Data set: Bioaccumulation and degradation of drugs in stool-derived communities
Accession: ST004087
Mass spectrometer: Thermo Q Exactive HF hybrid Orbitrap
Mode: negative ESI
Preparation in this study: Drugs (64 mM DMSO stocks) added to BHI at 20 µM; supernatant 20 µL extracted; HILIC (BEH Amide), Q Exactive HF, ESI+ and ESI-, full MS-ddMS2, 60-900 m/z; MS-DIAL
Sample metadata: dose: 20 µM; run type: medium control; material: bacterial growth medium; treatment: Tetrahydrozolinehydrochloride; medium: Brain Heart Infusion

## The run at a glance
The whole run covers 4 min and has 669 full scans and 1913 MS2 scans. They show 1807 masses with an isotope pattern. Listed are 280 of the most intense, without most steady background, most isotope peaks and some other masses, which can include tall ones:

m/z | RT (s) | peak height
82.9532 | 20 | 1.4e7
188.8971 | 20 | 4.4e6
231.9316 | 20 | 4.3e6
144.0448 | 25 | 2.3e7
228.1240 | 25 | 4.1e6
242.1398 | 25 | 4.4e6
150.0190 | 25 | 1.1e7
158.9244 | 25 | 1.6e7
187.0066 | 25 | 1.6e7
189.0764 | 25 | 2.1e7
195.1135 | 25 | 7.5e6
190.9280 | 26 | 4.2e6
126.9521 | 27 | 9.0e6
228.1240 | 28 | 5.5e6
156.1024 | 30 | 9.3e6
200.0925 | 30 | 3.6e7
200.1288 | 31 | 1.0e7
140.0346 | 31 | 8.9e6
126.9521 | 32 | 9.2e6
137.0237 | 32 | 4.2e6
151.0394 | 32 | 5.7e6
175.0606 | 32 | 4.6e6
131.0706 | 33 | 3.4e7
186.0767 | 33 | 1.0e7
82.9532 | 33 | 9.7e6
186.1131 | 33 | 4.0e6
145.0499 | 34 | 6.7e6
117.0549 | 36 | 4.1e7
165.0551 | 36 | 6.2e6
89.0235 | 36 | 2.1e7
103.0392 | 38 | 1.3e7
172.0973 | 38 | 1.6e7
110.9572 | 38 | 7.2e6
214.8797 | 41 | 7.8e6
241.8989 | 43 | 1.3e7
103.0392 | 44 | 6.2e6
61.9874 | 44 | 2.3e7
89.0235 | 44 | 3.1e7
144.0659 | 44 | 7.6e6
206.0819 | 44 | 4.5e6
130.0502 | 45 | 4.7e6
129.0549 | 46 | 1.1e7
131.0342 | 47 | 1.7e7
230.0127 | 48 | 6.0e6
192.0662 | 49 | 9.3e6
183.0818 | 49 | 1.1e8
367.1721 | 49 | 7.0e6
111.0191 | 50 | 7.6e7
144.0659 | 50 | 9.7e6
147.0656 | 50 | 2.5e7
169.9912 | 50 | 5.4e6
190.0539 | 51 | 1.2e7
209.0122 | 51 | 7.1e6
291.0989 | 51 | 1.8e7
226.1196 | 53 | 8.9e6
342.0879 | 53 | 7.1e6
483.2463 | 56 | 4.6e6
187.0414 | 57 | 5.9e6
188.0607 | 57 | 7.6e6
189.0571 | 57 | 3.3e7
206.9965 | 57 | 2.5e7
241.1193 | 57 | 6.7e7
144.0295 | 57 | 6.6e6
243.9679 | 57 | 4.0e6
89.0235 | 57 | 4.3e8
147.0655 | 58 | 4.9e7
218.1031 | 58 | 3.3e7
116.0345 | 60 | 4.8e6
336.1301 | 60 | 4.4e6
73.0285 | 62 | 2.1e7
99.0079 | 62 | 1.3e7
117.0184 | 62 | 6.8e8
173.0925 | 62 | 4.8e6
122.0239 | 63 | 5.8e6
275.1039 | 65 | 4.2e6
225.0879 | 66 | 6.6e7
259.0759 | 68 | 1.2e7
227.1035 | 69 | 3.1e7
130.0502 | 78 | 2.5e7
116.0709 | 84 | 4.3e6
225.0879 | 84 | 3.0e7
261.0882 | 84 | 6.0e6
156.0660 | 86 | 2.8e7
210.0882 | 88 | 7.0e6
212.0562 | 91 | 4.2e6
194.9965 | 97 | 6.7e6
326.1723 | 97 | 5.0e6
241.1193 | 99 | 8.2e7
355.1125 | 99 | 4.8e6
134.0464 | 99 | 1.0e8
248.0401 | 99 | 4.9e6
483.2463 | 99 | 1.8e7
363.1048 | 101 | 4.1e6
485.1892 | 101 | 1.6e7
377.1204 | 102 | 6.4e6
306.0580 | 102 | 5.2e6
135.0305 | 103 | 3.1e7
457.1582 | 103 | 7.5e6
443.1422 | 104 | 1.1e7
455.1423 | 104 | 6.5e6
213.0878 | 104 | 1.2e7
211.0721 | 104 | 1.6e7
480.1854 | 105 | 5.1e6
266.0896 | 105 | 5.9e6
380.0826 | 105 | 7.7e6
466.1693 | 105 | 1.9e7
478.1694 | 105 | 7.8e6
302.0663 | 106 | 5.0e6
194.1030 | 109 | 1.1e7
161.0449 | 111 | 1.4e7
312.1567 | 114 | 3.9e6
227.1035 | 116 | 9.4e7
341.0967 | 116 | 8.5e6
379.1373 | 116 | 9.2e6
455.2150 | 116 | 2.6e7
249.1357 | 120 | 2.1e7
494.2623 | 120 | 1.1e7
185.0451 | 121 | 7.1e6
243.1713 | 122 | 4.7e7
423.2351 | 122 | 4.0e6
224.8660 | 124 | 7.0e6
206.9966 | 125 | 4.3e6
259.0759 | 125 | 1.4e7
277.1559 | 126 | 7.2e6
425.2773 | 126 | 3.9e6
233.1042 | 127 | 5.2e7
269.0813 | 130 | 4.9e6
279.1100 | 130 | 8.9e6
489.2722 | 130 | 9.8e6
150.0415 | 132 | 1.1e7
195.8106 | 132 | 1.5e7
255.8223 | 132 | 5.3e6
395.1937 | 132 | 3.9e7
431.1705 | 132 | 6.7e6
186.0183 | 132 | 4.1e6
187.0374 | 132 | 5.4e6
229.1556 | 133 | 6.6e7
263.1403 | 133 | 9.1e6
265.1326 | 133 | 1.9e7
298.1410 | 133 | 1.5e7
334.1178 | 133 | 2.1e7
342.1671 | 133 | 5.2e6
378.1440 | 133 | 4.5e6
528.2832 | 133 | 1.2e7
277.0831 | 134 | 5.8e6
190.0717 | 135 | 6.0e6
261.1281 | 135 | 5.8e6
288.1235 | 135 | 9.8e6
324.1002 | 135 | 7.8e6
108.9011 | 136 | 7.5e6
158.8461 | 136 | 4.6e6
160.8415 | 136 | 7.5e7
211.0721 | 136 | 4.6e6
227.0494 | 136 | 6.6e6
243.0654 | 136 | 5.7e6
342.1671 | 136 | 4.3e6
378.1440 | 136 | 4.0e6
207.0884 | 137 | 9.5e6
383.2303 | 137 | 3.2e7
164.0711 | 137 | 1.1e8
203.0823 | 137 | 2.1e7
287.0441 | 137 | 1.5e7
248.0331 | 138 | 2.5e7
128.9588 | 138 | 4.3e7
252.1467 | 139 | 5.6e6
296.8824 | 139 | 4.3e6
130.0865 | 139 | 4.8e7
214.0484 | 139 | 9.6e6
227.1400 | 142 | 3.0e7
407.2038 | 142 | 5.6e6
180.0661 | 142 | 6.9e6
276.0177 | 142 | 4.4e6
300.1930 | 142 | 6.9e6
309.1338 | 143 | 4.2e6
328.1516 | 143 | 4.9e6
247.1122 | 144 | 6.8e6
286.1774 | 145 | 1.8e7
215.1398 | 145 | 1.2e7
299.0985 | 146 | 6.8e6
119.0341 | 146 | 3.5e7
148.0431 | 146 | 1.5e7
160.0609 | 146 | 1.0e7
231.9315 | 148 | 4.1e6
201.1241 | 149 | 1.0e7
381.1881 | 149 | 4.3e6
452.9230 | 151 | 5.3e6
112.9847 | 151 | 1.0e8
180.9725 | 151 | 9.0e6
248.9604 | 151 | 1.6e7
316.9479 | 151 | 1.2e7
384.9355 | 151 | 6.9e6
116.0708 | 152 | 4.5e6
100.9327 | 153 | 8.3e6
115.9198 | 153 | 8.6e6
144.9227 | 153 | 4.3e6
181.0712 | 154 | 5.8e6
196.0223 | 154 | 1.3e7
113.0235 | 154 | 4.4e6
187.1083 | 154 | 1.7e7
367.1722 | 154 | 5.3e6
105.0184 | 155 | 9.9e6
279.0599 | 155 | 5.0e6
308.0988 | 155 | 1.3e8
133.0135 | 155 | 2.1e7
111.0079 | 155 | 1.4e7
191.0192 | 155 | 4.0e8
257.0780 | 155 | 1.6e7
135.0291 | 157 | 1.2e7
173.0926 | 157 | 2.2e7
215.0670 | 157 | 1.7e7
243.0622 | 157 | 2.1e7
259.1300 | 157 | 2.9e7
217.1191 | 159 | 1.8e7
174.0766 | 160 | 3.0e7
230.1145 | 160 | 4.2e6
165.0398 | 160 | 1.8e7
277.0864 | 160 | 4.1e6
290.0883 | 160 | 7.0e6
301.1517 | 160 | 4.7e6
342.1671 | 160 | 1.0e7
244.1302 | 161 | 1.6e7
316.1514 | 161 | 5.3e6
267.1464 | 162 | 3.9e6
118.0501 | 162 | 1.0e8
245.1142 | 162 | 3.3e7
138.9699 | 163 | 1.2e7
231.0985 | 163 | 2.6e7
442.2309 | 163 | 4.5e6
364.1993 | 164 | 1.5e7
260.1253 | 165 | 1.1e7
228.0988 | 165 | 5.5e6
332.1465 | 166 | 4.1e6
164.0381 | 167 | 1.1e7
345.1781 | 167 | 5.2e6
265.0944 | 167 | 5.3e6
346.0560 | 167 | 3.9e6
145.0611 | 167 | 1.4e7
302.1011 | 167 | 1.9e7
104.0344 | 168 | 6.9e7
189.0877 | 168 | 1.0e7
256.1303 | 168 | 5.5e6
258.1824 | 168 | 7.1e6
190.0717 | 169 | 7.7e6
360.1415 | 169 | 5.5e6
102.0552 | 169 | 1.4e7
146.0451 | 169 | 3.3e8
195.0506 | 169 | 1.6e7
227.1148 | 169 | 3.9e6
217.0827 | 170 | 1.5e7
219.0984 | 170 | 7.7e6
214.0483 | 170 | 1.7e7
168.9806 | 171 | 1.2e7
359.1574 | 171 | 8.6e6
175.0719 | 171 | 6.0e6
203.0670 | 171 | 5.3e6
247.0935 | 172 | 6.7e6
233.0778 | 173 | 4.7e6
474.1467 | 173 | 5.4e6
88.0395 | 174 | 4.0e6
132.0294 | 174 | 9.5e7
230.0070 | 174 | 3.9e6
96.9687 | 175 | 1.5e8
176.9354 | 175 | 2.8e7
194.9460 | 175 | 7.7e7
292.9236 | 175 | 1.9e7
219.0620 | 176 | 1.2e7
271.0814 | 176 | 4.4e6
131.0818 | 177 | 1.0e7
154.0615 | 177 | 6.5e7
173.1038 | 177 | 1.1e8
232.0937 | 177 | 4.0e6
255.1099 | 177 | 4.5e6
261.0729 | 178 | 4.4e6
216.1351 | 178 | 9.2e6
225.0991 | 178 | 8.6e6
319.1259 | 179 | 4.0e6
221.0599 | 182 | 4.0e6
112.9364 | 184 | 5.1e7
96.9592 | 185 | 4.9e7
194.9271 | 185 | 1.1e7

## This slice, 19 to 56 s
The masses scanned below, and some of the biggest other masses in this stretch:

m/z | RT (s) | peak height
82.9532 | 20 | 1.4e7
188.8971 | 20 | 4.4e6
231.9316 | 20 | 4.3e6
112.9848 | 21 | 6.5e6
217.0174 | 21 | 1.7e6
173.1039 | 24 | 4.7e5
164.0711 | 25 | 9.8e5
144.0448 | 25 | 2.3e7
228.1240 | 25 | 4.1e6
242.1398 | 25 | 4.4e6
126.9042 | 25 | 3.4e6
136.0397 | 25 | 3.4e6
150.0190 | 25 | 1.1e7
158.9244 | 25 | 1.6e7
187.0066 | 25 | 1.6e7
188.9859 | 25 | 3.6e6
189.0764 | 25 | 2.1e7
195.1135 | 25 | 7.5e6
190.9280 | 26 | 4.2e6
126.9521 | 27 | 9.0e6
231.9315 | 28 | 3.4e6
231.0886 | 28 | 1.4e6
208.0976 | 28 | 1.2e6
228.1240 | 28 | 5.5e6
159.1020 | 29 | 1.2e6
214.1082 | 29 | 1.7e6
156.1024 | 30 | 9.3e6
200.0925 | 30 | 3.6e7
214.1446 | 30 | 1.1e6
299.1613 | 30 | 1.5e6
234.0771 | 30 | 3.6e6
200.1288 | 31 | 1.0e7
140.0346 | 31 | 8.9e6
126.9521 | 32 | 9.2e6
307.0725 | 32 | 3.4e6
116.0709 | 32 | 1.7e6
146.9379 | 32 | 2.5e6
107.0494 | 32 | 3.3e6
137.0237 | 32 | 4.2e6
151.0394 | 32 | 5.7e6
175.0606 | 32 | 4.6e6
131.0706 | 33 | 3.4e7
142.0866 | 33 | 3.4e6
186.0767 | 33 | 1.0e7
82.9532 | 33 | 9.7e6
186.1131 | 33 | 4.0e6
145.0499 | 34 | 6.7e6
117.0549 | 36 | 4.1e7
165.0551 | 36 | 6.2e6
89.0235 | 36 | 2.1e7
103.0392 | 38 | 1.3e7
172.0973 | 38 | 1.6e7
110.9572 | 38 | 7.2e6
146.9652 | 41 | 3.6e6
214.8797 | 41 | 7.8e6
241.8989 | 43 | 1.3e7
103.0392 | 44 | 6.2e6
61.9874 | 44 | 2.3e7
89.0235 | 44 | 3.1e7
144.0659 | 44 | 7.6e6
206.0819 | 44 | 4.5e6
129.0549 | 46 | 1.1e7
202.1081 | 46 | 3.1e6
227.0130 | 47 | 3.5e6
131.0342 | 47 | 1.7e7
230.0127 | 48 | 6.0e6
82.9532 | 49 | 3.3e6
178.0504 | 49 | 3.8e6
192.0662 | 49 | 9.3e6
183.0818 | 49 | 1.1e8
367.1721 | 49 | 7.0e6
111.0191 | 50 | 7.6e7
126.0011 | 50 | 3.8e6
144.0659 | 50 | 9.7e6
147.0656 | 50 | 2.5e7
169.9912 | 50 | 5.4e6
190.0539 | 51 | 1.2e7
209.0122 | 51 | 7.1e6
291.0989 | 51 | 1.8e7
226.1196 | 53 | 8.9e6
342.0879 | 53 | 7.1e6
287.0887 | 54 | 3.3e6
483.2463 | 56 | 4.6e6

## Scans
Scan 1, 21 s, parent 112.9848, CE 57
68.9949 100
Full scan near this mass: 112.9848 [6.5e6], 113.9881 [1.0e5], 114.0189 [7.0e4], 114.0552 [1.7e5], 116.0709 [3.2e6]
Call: [M-H]- of C2HF3O2; best candidate, uncertain: Trifluoroacetic acid, O=C(O)C(F)(F)F. Confidence 0.60.
Fragment ions:
68.9949 CF3- loss of CO2
Possible structures for C2HF3O2 [M-H]- (probability):
Trifluoroacetic acid, O=C(O)C(F)(F)F (60%)
other (40%)

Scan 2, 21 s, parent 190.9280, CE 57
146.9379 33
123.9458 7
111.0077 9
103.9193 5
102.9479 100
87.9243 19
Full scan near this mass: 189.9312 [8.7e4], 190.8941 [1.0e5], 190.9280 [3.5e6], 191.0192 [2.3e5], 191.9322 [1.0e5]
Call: Reads as inorganic or metal-containing ion. Confidence 0.80.

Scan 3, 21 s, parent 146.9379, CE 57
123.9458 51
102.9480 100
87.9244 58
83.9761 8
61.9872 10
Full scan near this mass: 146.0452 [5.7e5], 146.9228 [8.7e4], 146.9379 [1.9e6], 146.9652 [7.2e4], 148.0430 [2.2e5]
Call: Reads as inorganic or metal-containing ion. Confidence 0.80.

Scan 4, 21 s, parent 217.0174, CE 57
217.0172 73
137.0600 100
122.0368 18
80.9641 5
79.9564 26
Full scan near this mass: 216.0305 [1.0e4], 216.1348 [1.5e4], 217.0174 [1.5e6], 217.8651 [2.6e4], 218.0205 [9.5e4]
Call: Likely formula C8H10O5S ([M-H]-, ion C8H9O5S-). Confidence 0.87. Likely class: Organic sulfuric acids and derivatives.
Fragment ions:
80.9641 HO3S-
137.0600 C8H9O2- loss of SO3
217.0172 precursor
Possible structures for C8H10O5S [M-H]- (probability):
2-methoxy-4-methylphenol sulfate, COc1cc(C)ccc1OS(=O)(=O)O (39%)
other (61%)

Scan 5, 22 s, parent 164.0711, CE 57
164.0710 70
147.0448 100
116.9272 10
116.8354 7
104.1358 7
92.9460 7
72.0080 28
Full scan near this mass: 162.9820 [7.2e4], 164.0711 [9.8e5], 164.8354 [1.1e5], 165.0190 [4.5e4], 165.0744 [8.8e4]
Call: [M-H]- of C9H11NO2; probably Phenylalanine, NC(Cc1ccccc1)C(=O)O or a near isomer. Confidence 0.82. Likely class: Carboxylic acids and derivatives.
Fragment ions:
72.0080 C2H2NO2- loss of C7H8
147.0448 C9H7O2- loss of NH3
164.0710 precursor
Possible structures for C9H11NO2 [M-H]- (probability):
Phenylalanine, NC(Cc1ccccc1)C(=O)O (44%)
other (56%)

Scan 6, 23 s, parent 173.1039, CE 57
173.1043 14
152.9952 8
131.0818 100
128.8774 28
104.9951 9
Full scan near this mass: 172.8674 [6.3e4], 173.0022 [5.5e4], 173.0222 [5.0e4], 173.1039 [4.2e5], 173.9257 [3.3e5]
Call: Likely formula C6H14N4O2 ([M-H]-, ion C6H13N4O2-). Confidence 0.91.
Fragment ions:
131.0818 C5H11N2O2- loss of CH2N2
173.1043 precursor
Possible structures for C6H14N4O2 [M-H]- (probability):
Arginine, NC(N)=NCCCC(N)C(=O)O (41%)
other (59%)

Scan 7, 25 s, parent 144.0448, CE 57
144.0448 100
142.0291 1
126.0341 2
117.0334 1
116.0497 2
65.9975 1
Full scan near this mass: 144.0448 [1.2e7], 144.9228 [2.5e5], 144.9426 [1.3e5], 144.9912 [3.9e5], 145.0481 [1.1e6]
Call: Likely formula C9H7NO ([M-H]-, ion C9H6NO-). Confidence 1.00. Likely class: Indoles and derivatives.
Fragment ions:
65.9975 C3NO- loss of C6H6
116.0497 C8H6N- loss of CO
117.0334 C8H5O- loss of HCN
144.0448 precursor

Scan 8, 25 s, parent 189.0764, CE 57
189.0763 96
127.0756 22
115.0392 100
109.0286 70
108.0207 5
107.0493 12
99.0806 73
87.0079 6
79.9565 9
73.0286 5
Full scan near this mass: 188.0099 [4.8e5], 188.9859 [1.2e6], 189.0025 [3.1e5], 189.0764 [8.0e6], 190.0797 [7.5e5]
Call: The ion is C8H13O5-. Confidence 1.00.
Fragment ions:
73.0286 C3H5O2-
87.0079 C3H3O3-
99.0806 C6H11O- loss of C2H2O4
107.0493 C7H7O-
109.0286 C6H5O2-
115.0392 C5H7O3- loss of C3H6O2
127.0756 C7H11O2- loss of CH2O3
189.0763 precursor

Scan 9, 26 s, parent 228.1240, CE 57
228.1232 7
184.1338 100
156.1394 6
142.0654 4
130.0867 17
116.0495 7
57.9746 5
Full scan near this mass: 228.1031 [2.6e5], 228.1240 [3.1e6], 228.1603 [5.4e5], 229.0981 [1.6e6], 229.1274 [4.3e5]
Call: Likely formula C11H19NO4 ([M-H]-, ion C11H18NO4-). Confidence 0.98. Likely class: Carboxylic acids and derivatives.
Fragment ions:
116.0495 C8H6N-
130.0867 C6H12NO2- loss of C5H6O2
142.0654 C10H8N-
156.1394 C9H18NO- loss of C2O3
184.1338 C10H18NO2- loss of CO2
228.1232 precursor

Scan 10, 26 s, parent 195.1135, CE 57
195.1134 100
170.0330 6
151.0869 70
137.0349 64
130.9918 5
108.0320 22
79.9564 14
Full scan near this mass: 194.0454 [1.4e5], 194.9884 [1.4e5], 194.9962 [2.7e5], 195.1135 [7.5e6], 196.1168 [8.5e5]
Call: Likely formula C10H16N2O2 ([M-H]-, ion C10H15N2O2-). Confidence 0.98.
Fragment ions:
137.0349 C6H5N2O2- loss of C4H10
151.0869 C8H11N2O- loss of C2H4O
195.1134 precursor
Possible structures for C10H16N2O2 [M-H]- (probability):
CC(C)Cc1ncc(C(C)O)[nH]c1=O (in silico) (13%)
CCC(C)c1ncc(C(C)O)[nH]c1=O (in silico) (5%)
CC(C)Cc1cnc(C(C)O)c(=O)[nH]1 (in silico) (4%)
other (78%)

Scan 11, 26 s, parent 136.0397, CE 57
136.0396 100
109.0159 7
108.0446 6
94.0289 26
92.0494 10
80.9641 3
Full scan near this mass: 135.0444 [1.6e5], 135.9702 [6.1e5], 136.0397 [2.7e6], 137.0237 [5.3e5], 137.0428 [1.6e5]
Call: Likely formula C7H7NO2 ([M-H]-, ion C7H6NO2-). Confidence 0.82.
Fragment ions:
92.0494 C6H6N- loss of CO2
94.0289 C5H4NO- loss of C2H2O
108.0446 C6H6NO- loss of CO
136.0396 precursor

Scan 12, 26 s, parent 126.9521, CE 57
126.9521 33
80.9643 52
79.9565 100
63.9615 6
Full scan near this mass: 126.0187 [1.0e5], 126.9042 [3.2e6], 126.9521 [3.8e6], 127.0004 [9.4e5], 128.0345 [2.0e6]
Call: Likely formula CH4O3S2 ([M-H]-, ion CH3O3S2-). Confidence 0.99.
Fragment ions:
80.9643 HO3S- loss of CH2S
126.9521 precursor
Possible structures for CH4O3S2 [M-H]- (probability):
sulfanylmethanesulfonic acid, O=S(=O)(O)CS (38%)
sulfosulfanylmethane, CSS(=O)(=O)O (37%)
other (25%)

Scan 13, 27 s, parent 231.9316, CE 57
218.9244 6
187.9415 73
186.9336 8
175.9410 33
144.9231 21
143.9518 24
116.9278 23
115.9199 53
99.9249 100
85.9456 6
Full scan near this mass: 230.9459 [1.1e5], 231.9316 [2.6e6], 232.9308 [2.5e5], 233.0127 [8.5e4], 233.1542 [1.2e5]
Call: Reads as inorganic or metal-containing ion. Confidence 0.80.

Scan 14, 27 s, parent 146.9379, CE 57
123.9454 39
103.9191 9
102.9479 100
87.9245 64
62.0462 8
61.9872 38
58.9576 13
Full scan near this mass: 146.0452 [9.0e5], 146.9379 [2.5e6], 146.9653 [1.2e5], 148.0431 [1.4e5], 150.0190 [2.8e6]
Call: Reads as inorganic or metal-containing ion. Confidence 0.80.

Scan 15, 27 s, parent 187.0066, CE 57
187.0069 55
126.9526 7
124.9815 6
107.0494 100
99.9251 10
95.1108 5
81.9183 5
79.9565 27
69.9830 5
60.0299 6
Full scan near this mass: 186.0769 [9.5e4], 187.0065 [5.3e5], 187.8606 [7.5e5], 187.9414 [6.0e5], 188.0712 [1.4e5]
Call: The ion is C7H7O4S-. Confidence 0.98. Likely class: Organic sulfuric acids and derivatives. This scan alone may not settle the call.
Fragment ions:
107.0494 C7H7O- loss of SO3
187.0069 precursor

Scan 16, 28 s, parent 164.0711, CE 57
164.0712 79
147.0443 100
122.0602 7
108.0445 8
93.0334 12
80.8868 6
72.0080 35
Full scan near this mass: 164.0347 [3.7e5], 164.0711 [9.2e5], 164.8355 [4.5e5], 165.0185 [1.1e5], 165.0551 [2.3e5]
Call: The ion is C9H10NO2-. Confidence 0.97.
Fragment ions:
72.0080 C2H2NO2- loss of C7H8
93.0334 C6H5O- loss of C3H5NO
108.0445 C6H6NO- loss of C3H4O
122.0602 C7H8NO- loss of C2H2O
147.0443 C9H7O2- loss of NH3
164.0712 precursor

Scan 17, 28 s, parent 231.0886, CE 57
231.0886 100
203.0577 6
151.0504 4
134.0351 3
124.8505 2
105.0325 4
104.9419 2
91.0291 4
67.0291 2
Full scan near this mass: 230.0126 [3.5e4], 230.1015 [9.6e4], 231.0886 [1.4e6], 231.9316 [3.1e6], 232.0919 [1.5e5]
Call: Tentative composition C11H11N4O2-. Confidence 0.83.
Fragment ions:
67.0291 C3H3N2-
91.0291 C5H3N2-
134.0351 C6H4N3O- loss of C5H7NO
151.0504 C7H7N2O2- loss of C4H4N2
203.0577 C9H7N4O2- loss of C2H4
231.0886 precursor
Possible structures for C11H12N4O2 [M-H]- (probability):
O=C1NC(=Cc2c[nH]cn2)C(=O)N2CCCC12 (in silico) (20%)
other (80%)

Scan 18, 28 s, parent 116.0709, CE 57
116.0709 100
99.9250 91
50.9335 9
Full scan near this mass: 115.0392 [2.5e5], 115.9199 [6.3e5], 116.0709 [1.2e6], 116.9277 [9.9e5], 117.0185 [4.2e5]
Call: The ion is C5H10NO2-. This scan alone may not settle the call.

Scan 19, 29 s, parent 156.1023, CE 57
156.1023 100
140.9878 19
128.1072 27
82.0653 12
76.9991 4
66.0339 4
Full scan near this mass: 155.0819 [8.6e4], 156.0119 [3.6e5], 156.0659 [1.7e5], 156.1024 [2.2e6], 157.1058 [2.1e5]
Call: The ion is C8H14NO2-. Confidence 0.99.
Fragment ions:
66.0339 C4H4N- loss of C4H10O2
82.0653 C5H8N- loss of C3H6O2
128.1072 C7H14NO- loss of CO
156.1023 precursor

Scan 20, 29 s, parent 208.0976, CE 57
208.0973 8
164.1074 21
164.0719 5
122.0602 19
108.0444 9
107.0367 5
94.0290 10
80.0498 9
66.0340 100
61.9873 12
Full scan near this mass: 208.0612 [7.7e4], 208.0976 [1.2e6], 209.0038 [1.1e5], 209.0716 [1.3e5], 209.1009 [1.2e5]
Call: The ion is C11H14NO3-. Confidence 0.99.
Fragment ions:
66.0340 C4H4N-
80.0498 C5H6N-
94.0290 C5H4NO-
108.0444 C6H6NO-
122.0602 C7H8NO- loss of C4H6O2
164.0719 C9H10NO2- loss of C2H4O
164.1074 C10H14NO- loss of CO2
208.0973 precursor

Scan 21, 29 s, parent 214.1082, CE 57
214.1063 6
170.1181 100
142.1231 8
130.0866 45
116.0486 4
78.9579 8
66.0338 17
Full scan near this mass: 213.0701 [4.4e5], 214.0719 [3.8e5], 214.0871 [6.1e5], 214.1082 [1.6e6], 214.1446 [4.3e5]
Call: Likely formula C10H17NO4 ([M-H]-, ion C10H16NO4-). Confidence 0.96.
Fragment ions:
66.0338 C4H4N-
116.0486 C8H6N-
130.0866 C6H12NO2- loss of C4H4O2
142.1231 C8H16NO- loss of C2O3
170.1181 C9H16NO2- loss of CO2
214.1063 precursor
Possible structures for C10H17NO4 [M-H]- (probability):
4-methyl-2-(2-oxobutanoylamino)pentanoic acid, CCC(=O)C(=O)NC(CC(C)C)C(=O)O (24%)
Dihydrokainic acid, CC(C)C1CNC(C(=O)O)C1CC(=O)O (4%)
4-methyl-2-(4-oxobutanoylamino)pentanoic acid, CC(C)CC(NC(=O)CCC=O)C(=O)O (4%)
CCC(=O)C(=O)NC(C(=O)O)C(C)CC (in silico) (3%)
other (65%)

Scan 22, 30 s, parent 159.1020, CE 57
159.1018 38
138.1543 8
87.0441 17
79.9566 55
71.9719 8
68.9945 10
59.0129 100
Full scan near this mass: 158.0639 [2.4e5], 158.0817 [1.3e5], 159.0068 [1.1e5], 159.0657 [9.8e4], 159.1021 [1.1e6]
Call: The ion is C8H15O3-. Confidence 0.92.
Fragment ions:
59.0129 C2H3O2-
87.0441 C4H7O2- loss of C4H8O
159.1018 precursor
Possible structures for C8H16O3 [M-H]- (probability):
3-Hydroxyoctanoic acid, CCCCCC(O)CC(=O)O (35%)
other (65%)

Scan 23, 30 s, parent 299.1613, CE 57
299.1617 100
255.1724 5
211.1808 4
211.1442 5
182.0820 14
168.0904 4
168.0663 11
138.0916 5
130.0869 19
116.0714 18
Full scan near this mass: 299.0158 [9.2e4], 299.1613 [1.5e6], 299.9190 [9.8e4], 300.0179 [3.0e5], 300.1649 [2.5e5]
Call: Likely formula C14H24N2O5 ([M-H]-, ion C14H23N2O5-). Confidence 0.99. Likely class: Carboxylic acids and derivatives.
Fragment ions:
116.0714 C5H10NO2-
130.0869 C6H12NO2-
138.0916 C8H12NO-
168.0663 C8H10NO3-
182.0820 C9H12NO3-
211.1442 C11H19N2O2- loss of C3H4O3
211.1808 C12H23N2O- loss of C2O4
299.1617 precursor

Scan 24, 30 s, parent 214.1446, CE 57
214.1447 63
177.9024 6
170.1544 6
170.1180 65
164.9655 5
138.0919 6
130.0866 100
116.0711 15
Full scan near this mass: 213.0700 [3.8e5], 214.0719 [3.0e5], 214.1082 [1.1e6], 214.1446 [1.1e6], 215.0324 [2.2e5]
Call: Likely formula C11H21NO3 ([M-H]-, ion C11H20NO3-). Confidence 0.98. Likely class: Carboxylic acids and derivatives.
Fragment ions:
116.0711 C5H10NO2- loss of C6H10O
130.0866 C6H12NO2- loss of C5H8O
138.0919 C8H12NO- loss of C3H8O2
170.1180 C9H16NO2- loss of C2H4O
170.1544 C10H20NO- loss of CO2
214.1447 precursor

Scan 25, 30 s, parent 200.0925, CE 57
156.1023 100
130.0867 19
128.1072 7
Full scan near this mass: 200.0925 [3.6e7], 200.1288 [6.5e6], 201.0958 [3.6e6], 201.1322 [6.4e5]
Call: Likely formula C9H15NO4 ([M-H]-, ion C9H14NO4-). Confidence 0.99.
Fragment ions:
128.1072 C7H14NO- loss of C2O3
130.0867 C6H12NO2- loss of C3H2O2
156.1023 C8H14NO2- loss of CO2
Possible structures for C9H15NO4 [M-H]- (probability):
4-methyl-2-(2-oxopropanoylamino)pentanoic acid, CC(=O)C(=O)NC(CC(C)C)C(=O)O (10%)
other (90%)

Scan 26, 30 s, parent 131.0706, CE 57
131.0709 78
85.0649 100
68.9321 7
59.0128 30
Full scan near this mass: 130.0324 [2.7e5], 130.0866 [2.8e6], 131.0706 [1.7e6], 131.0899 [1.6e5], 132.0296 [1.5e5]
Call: The ion is C6H11O3-. Confidence 1.00.
Fragment ions:
59.0128 C2H3O2- loss of C4H8O
85.0649 C5H9O- loss of CH2O2
131.0709 precursor

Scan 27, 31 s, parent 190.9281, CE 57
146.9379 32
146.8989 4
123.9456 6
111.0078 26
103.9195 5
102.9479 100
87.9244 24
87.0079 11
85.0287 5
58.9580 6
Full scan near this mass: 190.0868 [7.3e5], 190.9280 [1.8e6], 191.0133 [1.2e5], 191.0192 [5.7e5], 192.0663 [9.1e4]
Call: Reads as inorganic or metal-containing ion. Confidence 0.80.

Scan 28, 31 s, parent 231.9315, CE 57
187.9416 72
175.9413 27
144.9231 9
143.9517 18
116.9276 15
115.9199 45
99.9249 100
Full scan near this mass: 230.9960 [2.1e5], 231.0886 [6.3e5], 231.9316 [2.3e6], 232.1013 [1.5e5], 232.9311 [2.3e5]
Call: Reads as inorganic or metal-containing ion. Confidence 0.80.

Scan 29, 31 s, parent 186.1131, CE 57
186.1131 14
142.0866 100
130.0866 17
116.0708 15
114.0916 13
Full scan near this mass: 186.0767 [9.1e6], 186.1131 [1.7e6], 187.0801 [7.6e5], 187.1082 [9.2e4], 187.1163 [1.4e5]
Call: Likely formula C9H17NO3 ([M-H]-, ion C9H16NO3-). Confidence 0.97. Likely class: Carboxylic acids and derivatives.
Fragment ions:
114.0916 C6H12NO- loss of C3H4O2
116.0708 C5H10NO2- loss of C4H6O
130.0866 C6H12NO2- loss of C3H4O
142.0866 C7H12NO2- loss of C2H4O
186.1131 precursor

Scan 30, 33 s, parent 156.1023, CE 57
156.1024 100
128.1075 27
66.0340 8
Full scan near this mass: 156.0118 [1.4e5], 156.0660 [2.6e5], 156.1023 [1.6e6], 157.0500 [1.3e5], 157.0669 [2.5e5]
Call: Elutes with scan 25, whose fragments include this mass, so it may be a piece formed before the scan. Without that clue: Likely formula C8H15NO2 ([M-H]-, ion C8H14NO2-). Confidence 0.80.
Fragment ions:
66.0340 C4H4N- loss of C4H10O2
128.1075 C7H14NO- loss of CO
156.1024 precursor

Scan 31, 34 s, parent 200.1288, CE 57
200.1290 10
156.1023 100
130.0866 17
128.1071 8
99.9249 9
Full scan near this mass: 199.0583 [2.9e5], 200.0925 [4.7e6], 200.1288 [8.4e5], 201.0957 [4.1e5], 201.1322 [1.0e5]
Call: Likely formula C10H19NO3 ([M-H]-, ion C10H18NO3-). Confidence 0.87. Likely class: Carboxylic acids and derivatives. The spectrum may be mixed.
Fragment ions:
128.1071 C7H14NO- loss of C3H4O2
130.0866 C6H12NO2- loss of C4H6O
156.1023 C8H14NO2- loss of C2H4O
200.1290 precursor

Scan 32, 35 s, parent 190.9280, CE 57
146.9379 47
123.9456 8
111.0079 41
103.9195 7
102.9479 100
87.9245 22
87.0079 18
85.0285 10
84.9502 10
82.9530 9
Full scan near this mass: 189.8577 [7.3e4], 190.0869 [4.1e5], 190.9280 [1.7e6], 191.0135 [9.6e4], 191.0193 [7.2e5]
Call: Reads as inorganic or metal-containing ion. Confidence 0.80.

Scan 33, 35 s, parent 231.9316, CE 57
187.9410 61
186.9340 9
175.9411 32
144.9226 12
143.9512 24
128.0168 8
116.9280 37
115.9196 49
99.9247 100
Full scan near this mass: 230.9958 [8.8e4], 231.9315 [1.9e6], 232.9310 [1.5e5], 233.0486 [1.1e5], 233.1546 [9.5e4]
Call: Reads as inorganic or metal-containing ion. Confidence 0.80.

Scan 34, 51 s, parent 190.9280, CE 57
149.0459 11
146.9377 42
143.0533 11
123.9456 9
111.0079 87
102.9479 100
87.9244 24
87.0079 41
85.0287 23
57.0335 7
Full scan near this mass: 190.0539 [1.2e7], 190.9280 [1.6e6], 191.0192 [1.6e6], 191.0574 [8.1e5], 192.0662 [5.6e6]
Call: Reads as inorganic or metal-containing ion. Confidence 0.80. The spectrum may be mixed.

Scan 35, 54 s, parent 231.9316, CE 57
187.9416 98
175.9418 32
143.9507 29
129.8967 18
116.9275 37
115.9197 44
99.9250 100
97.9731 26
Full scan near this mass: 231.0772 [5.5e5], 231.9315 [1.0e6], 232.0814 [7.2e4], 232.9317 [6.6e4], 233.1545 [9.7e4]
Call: Reads as inorganic or metal-containing ion. Confidence 0.80.

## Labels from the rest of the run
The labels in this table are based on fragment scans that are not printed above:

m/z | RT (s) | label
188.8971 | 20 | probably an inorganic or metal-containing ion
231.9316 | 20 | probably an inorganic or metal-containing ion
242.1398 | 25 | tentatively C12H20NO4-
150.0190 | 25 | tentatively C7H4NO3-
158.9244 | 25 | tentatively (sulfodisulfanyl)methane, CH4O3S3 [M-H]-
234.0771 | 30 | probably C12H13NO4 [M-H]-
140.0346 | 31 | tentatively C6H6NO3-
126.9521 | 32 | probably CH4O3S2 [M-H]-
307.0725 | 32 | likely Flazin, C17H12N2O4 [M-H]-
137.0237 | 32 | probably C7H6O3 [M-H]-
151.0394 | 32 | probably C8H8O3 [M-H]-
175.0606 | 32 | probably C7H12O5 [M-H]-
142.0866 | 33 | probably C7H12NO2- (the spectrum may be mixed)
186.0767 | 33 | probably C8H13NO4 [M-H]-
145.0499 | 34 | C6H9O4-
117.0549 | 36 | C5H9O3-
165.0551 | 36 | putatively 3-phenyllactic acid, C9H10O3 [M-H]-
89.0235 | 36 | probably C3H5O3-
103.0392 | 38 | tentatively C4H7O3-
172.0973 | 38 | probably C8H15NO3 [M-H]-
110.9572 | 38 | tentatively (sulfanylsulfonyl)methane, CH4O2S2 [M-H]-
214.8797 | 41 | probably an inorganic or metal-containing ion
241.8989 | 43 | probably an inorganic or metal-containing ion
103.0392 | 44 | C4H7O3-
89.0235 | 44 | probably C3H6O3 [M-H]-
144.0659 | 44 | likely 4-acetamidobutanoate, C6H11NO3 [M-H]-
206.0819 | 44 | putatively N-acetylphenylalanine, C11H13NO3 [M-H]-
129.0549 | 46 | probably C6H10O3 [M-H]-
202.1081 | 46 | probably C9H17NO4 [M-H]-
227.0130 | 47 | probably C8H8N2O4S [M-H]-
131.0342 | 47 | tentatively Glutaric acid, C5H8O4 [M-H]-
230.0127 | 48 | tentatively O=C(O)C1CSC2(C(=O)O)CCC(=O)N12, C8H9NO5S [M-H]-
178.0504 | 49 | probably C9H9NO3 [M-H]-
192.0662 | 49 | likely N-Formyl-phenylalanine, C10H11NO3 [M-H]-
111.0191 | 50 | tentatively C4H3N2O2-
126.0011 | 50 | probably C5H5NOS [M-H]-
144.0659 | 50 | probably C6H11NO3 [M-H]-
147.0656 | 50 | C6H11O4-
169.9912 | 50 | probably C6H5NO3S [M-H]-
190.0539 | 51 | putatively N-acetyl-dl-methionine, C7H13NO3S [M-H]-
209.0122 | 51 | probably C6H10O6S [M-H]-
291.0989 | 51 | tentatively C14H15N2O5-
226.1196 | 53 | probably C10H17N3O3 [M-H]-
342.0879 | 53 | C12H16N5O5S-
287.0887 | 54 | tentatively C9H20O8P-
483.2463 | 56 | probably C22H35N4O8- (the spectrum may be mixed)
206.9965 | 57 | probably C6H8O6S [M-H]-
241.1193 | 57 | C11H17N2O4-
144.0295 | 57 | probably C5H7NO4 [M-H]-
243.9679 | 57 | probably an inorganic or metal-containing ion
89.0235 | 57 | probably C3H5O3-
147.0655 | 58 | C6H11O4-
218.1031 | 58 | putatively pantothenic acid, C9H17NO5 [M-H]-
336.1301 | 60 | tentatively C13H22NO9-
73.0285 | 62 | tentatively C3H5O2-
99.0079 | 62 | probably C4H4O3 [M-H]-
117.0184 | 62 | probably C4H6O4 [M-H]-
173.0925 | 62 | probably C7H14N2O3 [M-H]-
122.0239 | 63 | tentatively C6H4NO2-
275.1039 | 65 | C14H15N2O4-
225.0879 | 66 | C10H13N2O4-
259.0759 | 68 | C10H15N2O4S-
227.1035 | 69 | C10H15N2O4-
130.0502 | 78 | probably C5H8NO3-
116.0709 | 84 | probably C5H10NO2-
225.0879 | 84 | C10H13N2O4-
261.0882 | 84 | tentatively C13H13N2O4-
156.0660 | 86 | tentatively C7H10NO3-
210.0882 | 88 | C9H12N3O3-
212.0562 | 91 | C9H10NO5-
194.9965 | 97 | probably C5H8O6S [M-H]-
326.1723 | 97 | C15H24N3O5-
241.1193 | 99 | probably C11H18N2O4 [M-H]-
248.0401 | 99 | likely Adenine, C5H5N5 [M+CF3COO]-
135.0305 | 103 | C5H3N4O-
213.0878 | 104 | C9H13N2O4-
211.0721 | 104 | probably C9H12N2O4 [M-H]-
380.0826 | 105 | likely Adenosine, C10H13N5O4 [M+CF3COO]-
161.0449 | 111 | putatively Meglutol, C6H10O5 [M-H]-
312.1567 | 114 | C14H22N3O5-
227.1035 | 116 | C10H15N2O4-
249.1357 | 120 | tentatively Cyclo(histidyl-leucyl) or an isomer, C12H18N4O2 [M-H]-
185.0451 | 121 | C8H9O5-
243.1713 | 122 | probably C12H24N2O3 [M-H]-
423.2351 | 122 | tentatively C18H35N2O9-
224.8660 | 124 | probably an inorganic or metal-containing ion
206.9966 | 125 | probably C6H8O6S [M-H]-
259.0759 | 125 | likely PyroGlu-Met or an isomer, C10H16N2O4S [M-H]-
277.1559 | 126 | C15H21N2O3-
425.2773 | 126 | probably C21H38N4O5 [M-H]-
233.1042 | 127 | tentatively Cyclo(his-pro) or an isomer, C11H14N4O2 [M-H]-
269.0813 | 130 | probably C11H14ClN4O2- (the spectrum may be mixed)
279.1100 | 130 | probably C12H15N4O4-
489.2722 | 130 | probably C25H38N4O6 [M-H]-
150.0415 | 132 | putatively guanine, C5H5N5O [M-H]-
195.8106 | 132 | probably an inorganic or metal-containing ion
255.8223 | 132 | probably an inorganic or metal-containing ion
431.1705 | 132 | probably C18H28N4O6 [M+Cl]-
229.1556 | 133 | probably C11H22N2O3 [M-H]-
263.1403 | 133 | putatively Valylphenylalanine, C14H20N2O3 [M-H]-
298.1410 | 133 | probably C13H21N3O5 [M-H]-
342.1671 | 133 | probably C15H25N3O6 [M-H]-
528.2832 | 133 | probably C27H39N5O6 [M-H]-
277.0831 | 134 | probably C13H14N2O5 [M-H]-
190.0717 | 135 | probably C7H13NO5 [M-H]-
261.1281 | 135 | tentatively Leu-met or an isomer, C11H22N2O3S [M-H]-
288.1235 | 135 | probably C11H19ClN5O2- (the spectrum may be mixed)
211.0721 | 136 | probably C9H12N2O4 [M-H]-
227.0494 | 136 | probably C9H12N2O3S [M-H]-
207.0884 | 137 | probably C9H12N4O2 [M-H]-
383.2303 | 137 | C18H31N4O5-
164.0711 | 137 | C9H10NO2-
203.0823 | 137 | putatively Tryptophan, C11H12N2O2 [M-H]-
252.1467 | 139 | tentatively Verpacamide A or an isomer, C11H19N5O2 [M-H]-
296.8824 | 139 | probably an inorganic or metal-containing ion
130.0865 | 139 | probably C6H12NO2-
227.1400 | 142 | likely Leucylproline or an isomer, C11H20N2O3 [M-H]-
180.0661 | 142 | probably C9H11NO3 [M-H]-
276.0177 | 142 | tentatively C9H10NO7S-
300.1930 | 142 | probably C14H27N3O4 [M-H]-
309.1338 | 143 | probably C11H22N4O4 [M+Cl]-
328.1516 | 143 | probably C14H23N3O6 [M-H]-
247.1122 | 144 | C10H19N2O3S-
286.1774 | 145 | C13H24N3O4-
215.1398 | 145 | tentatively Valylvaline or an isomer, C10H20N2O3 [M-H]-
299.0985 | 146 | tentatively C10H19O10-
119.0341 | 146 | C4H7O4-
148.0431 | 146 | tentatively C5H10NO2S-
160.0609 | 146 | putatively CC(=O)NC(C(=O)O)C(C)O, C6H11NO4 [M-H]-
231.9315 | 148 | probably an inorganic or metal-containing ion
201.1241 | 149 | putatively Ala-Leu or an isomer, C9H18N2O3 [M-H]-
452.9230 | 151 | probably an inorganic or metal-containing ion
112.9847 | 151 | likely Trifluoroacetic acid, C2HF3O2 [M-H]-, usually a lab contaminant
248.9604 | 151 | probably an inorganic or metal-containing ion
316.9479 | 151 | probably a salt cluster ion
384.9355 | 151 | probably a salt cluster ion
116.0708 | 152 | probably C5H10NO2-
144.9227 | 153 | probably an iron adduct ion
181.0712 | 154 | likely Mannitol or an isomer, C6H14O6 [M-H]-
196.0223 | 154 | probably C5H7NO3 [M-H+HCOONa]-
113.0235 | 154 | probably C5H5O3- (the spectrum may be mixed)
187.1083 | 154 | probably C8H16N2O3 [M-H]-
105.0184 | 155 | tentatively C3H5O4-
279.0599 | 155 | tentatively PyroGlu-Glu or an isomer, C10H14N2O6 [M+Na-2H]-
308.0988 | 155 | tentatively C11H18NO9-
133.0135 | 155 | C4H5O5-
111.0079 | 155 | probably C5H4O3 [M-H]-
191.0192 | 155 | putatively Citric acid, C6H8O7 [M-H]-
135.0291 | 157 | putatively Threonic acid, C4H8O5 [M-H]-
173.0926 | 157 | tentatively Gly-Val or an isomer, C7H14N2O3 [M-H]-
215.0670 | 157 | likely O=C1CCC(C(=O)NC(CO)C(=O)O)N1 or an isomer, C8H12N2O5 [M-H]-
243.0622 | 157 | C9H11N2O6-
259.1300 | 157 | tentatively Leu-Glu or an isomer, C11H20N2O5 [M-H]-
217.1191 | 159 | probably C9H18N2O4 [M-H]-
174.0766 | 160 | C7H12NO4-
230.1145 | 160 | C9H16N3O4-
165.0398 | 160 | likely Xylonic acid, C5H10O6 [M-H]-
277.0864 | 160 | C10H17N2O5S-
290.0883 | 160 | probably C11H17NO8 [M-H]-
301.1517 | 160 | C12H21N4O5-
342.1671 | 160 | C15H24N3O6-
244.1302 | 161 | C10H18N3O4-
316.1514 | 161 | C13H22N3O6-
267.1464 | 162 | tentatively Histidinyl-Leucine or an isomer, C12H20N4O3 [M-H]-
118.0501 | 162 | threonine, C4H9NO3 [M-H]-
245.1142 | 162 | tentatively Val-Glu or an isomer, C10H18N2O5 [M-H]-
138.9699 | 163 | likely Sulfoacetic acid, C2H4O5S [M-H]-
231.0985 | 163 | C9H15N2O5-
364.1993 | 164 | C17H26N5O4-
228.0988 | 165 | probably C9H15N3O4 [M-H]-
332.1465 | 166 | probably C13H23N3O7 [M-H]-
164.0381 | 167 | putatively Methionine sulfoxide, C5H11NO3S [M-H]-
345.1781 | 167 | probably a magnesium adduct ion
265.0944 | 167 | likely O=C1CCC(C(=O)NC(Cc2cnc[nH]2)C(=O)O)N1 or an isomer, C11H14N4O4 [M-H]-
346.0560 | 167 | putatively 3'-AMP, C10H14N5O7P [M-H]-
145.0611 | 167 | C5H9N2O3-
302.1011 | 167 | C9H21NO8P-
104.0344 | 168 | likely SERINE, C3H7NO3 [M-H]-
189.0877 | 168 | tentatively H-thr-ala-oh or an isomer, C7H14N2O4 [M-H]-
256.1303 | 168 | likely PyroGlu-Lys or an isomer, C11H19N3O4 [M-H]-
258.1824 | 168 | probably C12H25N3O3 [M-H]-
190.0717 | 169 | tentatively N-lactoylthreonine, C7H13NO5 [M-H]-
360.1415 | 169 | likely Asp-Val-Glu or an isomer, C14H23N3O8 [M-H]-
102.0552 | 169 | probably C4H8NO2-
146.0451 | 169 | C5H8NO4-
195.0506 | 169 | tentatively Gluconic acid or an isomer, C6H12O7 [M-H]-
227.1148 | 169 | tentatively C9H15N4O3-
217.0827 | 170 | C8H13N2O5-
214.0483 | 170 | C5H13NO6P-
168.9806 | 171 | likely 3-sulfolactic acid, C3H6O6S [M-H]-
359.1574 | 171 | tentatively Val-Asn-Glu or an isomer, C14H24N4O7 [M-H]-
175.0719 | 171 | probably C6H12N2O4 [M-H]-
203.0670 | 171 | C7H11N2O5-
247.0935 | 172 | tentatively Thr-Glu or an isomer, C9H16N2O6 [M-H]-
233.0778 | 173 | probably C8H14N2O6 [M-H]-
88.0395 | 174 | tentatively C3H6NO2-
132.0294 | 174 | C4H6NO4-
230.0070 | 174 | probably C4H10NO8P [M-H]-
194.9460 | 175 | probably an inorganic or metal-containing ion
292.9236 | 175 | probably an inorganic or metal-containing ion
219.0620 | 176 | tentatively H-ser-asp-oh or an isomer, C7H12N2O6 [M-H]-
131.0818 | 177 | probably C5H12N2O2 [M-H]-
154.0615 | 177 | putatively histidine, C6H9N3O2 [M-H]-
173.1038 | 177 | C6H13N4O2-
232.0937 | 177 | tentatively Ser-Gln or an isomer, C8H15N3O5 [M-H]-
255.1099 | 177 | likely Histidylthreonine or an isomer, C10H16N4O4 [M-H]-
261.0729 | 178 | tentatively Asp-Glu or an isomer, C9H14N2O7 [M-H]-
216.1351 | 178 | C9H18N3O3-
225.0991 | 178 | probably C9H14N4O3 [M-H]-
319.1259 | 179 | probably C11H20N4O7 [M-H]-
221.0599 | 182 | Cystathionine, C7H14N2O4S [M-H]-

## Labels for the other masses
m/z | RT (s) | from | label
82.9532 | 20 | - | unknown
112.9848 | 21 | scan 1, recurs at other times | tentatively Trifluoroacetic acid, C2HF3O2 [M-H]-, usually a lab contaminant (perhaps background, or a peak's tail)
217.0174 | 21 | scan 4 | probably C8H10O5S [M-H]-
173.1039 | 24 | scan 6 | probably C6H14N4O2 [M-H]-
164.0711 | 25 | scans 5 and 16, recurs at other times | likely Phenylalanine or an isomer, C9H11NO2 [M-H]- (perhaps background, or a peak's tail)
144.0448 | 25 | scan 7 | probably C9H7NO [M-H]-
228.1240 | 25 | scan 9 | probably C11H19NO4 [M-H]-
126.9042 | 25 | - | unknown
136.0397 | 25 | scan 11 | probably C7H7NO2 [M-H]-
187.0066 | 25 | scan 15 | probably C7H7O4S-
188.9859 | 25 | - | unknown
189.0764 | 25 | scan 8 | C8H13O5-
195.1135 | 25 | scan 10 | probably C10H16N2O2 [M-H]-
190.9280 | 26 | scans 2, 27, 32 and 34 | probably an inorganic or metal-containing ion
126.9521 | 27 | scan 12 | probably CH4O3S2 [M-H]-
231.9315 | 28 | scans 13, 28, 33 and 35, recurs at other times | probably an inorganic or metal-containing ion (perhaps background, or a peak's tail)
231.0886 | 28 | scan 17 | tentatively C11H11N4O2-
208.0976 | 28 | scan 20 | C11H14NO3-
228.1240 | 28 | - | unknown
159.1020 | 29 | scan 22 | C8H15O3-
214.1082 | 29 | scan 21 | probably C10H17NO4 [M-H]-
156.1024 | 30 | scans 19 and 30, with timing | C8H14NO2-, probably an in-source fragment of the molecule that gives 200.0925 (C9H15NO4)
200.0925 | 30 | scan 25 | probably C9H15NO4 [M-H]-
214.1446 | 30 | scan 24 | probably C11H21NO3 [M-H]-
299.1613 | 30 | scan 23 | probably C14H24N2O5 [M-H]-
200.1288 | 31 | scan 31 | probably C10H19NO3 [M-H]- (the spectrum may be mixed)
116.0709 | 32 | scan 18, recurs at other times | probably C5H10NO2- (perhaps background, or a peak's tail)
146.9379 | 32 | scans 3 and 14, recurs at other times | probably an inorganic or metal-containing ion (perhaps background, or a peak's tail)
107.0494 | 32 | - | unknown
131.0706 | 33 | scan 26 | C6H11O3-
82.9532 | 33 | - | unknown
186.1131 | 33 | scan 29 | probably C9H17NO3 [M-H]-
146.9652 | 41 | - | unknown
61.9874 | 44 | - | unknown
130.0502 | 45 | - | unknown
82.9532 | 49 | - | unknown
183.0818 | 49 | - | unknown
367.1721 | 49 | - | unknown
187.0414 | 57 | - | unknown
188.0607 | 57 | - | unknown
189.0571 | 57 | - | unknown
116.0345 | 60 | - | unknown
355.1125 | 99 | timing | probably [M+CF3COO]- of the molecule that gives 241.1193 (C11H18N2O4)
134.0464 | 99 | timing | probably [M-H]- of the molecule that gives 248.0401 (likely Adenine)
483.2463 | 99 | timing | probably [2M-H]- of the molecule that gives 241.1193 (C11H18N2O4)
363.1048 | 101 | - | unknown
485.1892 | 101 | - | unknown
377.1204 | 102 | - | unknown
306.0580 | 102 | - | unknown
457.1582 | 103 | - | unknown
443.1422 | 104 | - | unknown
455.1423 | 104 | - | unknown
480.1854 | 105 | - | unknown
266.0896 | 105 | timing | probably [M-H]- of the molecule that gives 380.0826 (likely Adenosine)
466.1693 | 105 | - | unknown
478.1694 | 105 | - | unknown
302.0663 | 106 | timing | probably [M+Cl]- of the molecule that gives 380.0826 (likely Adenosine)
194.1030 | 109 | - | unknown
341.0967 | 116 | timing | probably [M+CF3COO]- of the molecule that gives 227.1035 (C10H16N2O4)
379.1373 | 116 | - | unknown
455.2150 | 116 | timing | probably [2M-H]- of the molecule that gives 227.1035 (C10H16N2O4)
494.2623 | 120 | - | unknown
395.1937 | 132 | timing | probably [M-H]- of the molecule that gives 431.1705 (C18H28N4O6)
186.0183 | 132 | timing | probably [M+Cl]- of the molecule that gives 150.0415 (putatively guanine)
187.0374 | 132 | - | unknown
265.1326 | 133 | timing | probably [M+Cl]- of the molecule that gives 229.1556 (C11H22N2O3)
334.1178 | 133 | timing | probably [M+Cl]- of the molecule that gives 298.1410 (C13H21N3O5)
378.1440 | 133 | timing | probably [M+Cl]- of the molecule that gives 342.1671 (C15H25N3O6)
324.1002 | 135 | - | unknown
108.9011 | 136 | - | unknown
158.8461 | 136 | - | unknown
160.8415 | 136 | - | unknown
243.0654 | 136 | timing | probably [M+Cl]- of the molecule that gives 207.0884 (C9H12N4O2)
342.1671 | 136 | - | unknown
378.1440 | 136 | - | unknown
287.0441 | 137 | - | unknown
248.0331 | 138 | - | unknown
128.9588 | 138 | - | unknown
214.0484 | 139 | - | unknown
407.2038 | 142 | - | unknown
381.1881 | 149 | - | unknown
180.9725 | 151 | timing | probably [M-H+HCOONa]- of the molecule that gives 112.9847 (likely Trifluoroacetic acid), usually a lab contaminant
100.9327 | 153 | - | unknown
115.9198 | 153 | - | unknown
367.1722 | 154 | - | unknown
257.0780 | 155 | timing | probably [M-H]- of the molecule that gives 279.0599 (tentatively PyroGlu-Glu or an isomer)
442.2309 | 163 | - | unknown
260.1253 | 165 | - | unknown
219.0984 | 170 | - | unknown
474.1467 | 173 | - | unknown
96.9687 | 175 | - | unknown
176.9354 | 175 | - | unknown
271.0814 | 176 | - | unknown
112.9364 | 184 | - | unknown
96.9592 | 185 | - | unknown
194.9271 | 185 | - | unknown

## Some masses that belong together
- At 30 s, 2 masses probably come from one molecule, C9H15NO4: 200.0925 [M-H]- and 156.1024 fragment.
- At 99 s, 3 masses probably come from one molecule, C11H18N2O4: 241.1193 [M-H]-, 355.1125 [M+CF3COO]- and 483.2463 [2M-H]-.
- At 99 s, 2 masses probably come from one molecule, likely Adenine (C5H5N5): 248.0401 [M+CF3COO]- and 134.0464 [M-H]-.
- At 105 s, 3 masses probably come from one molecule, likely Adenosine (C10H13N5O4): 380.0826 [M+CF3COO]-, 266.0896 [M-H]- and 302.0663 [M+Cl]-.
- At 116 s, 3 masses probably come from one molecule, C10H16N2O4: 227.1035 [M-H]-, 341.0967 [M+CF3COO]- and 455.2150 [2M-H]-.
- At 132 s, 2 masses probably come from one molecule, putatively guanine (C5H5N5O): 150.0415 [M-H]- and 186.0183 [M+Cl]-.
- At 132 s, 2 masses probably come from one molecule, C18H28N4O6: 431.1705 [M+Cl]- and 395.1937 [M-H]-.
- At 133 s, 2 masses probably come from one molecule, C11H22N2O3: 229.1556 [M-H]- and 265.1326 [M+Cl]-.
- At 133 s, 2 masses probably come from one molecule, C13H21N3O5: 298.1410 [M-H]- and 334.1178 [M+Cl]-.
- At 133 s, 2 masses probably come from one molecule, C15H25N3O6: 342.1671 [M-H]- and 378.1440 [M+Cl]-.
- At 137 s, 2 masses probably come from one molecule, C9H12N4O2: 207.0884 [M-H]- and 243.0654 [M+Cl]-.
- At 151 s, 2 masses probably come from one molecule, likely Trifluoroacetic acid (C2HF3O2), usually a lab contaminant: 112.9847 [M-H]- and 180.9725 [M-H+HCOONa]-.
- At 155 s, 2 masses probably come from one molecule, tentatively PyroGlu-Glu or an isomer (C10H14N2O6): 279.0599 [M+Na-2H]- and 257.0780 [M-H]-.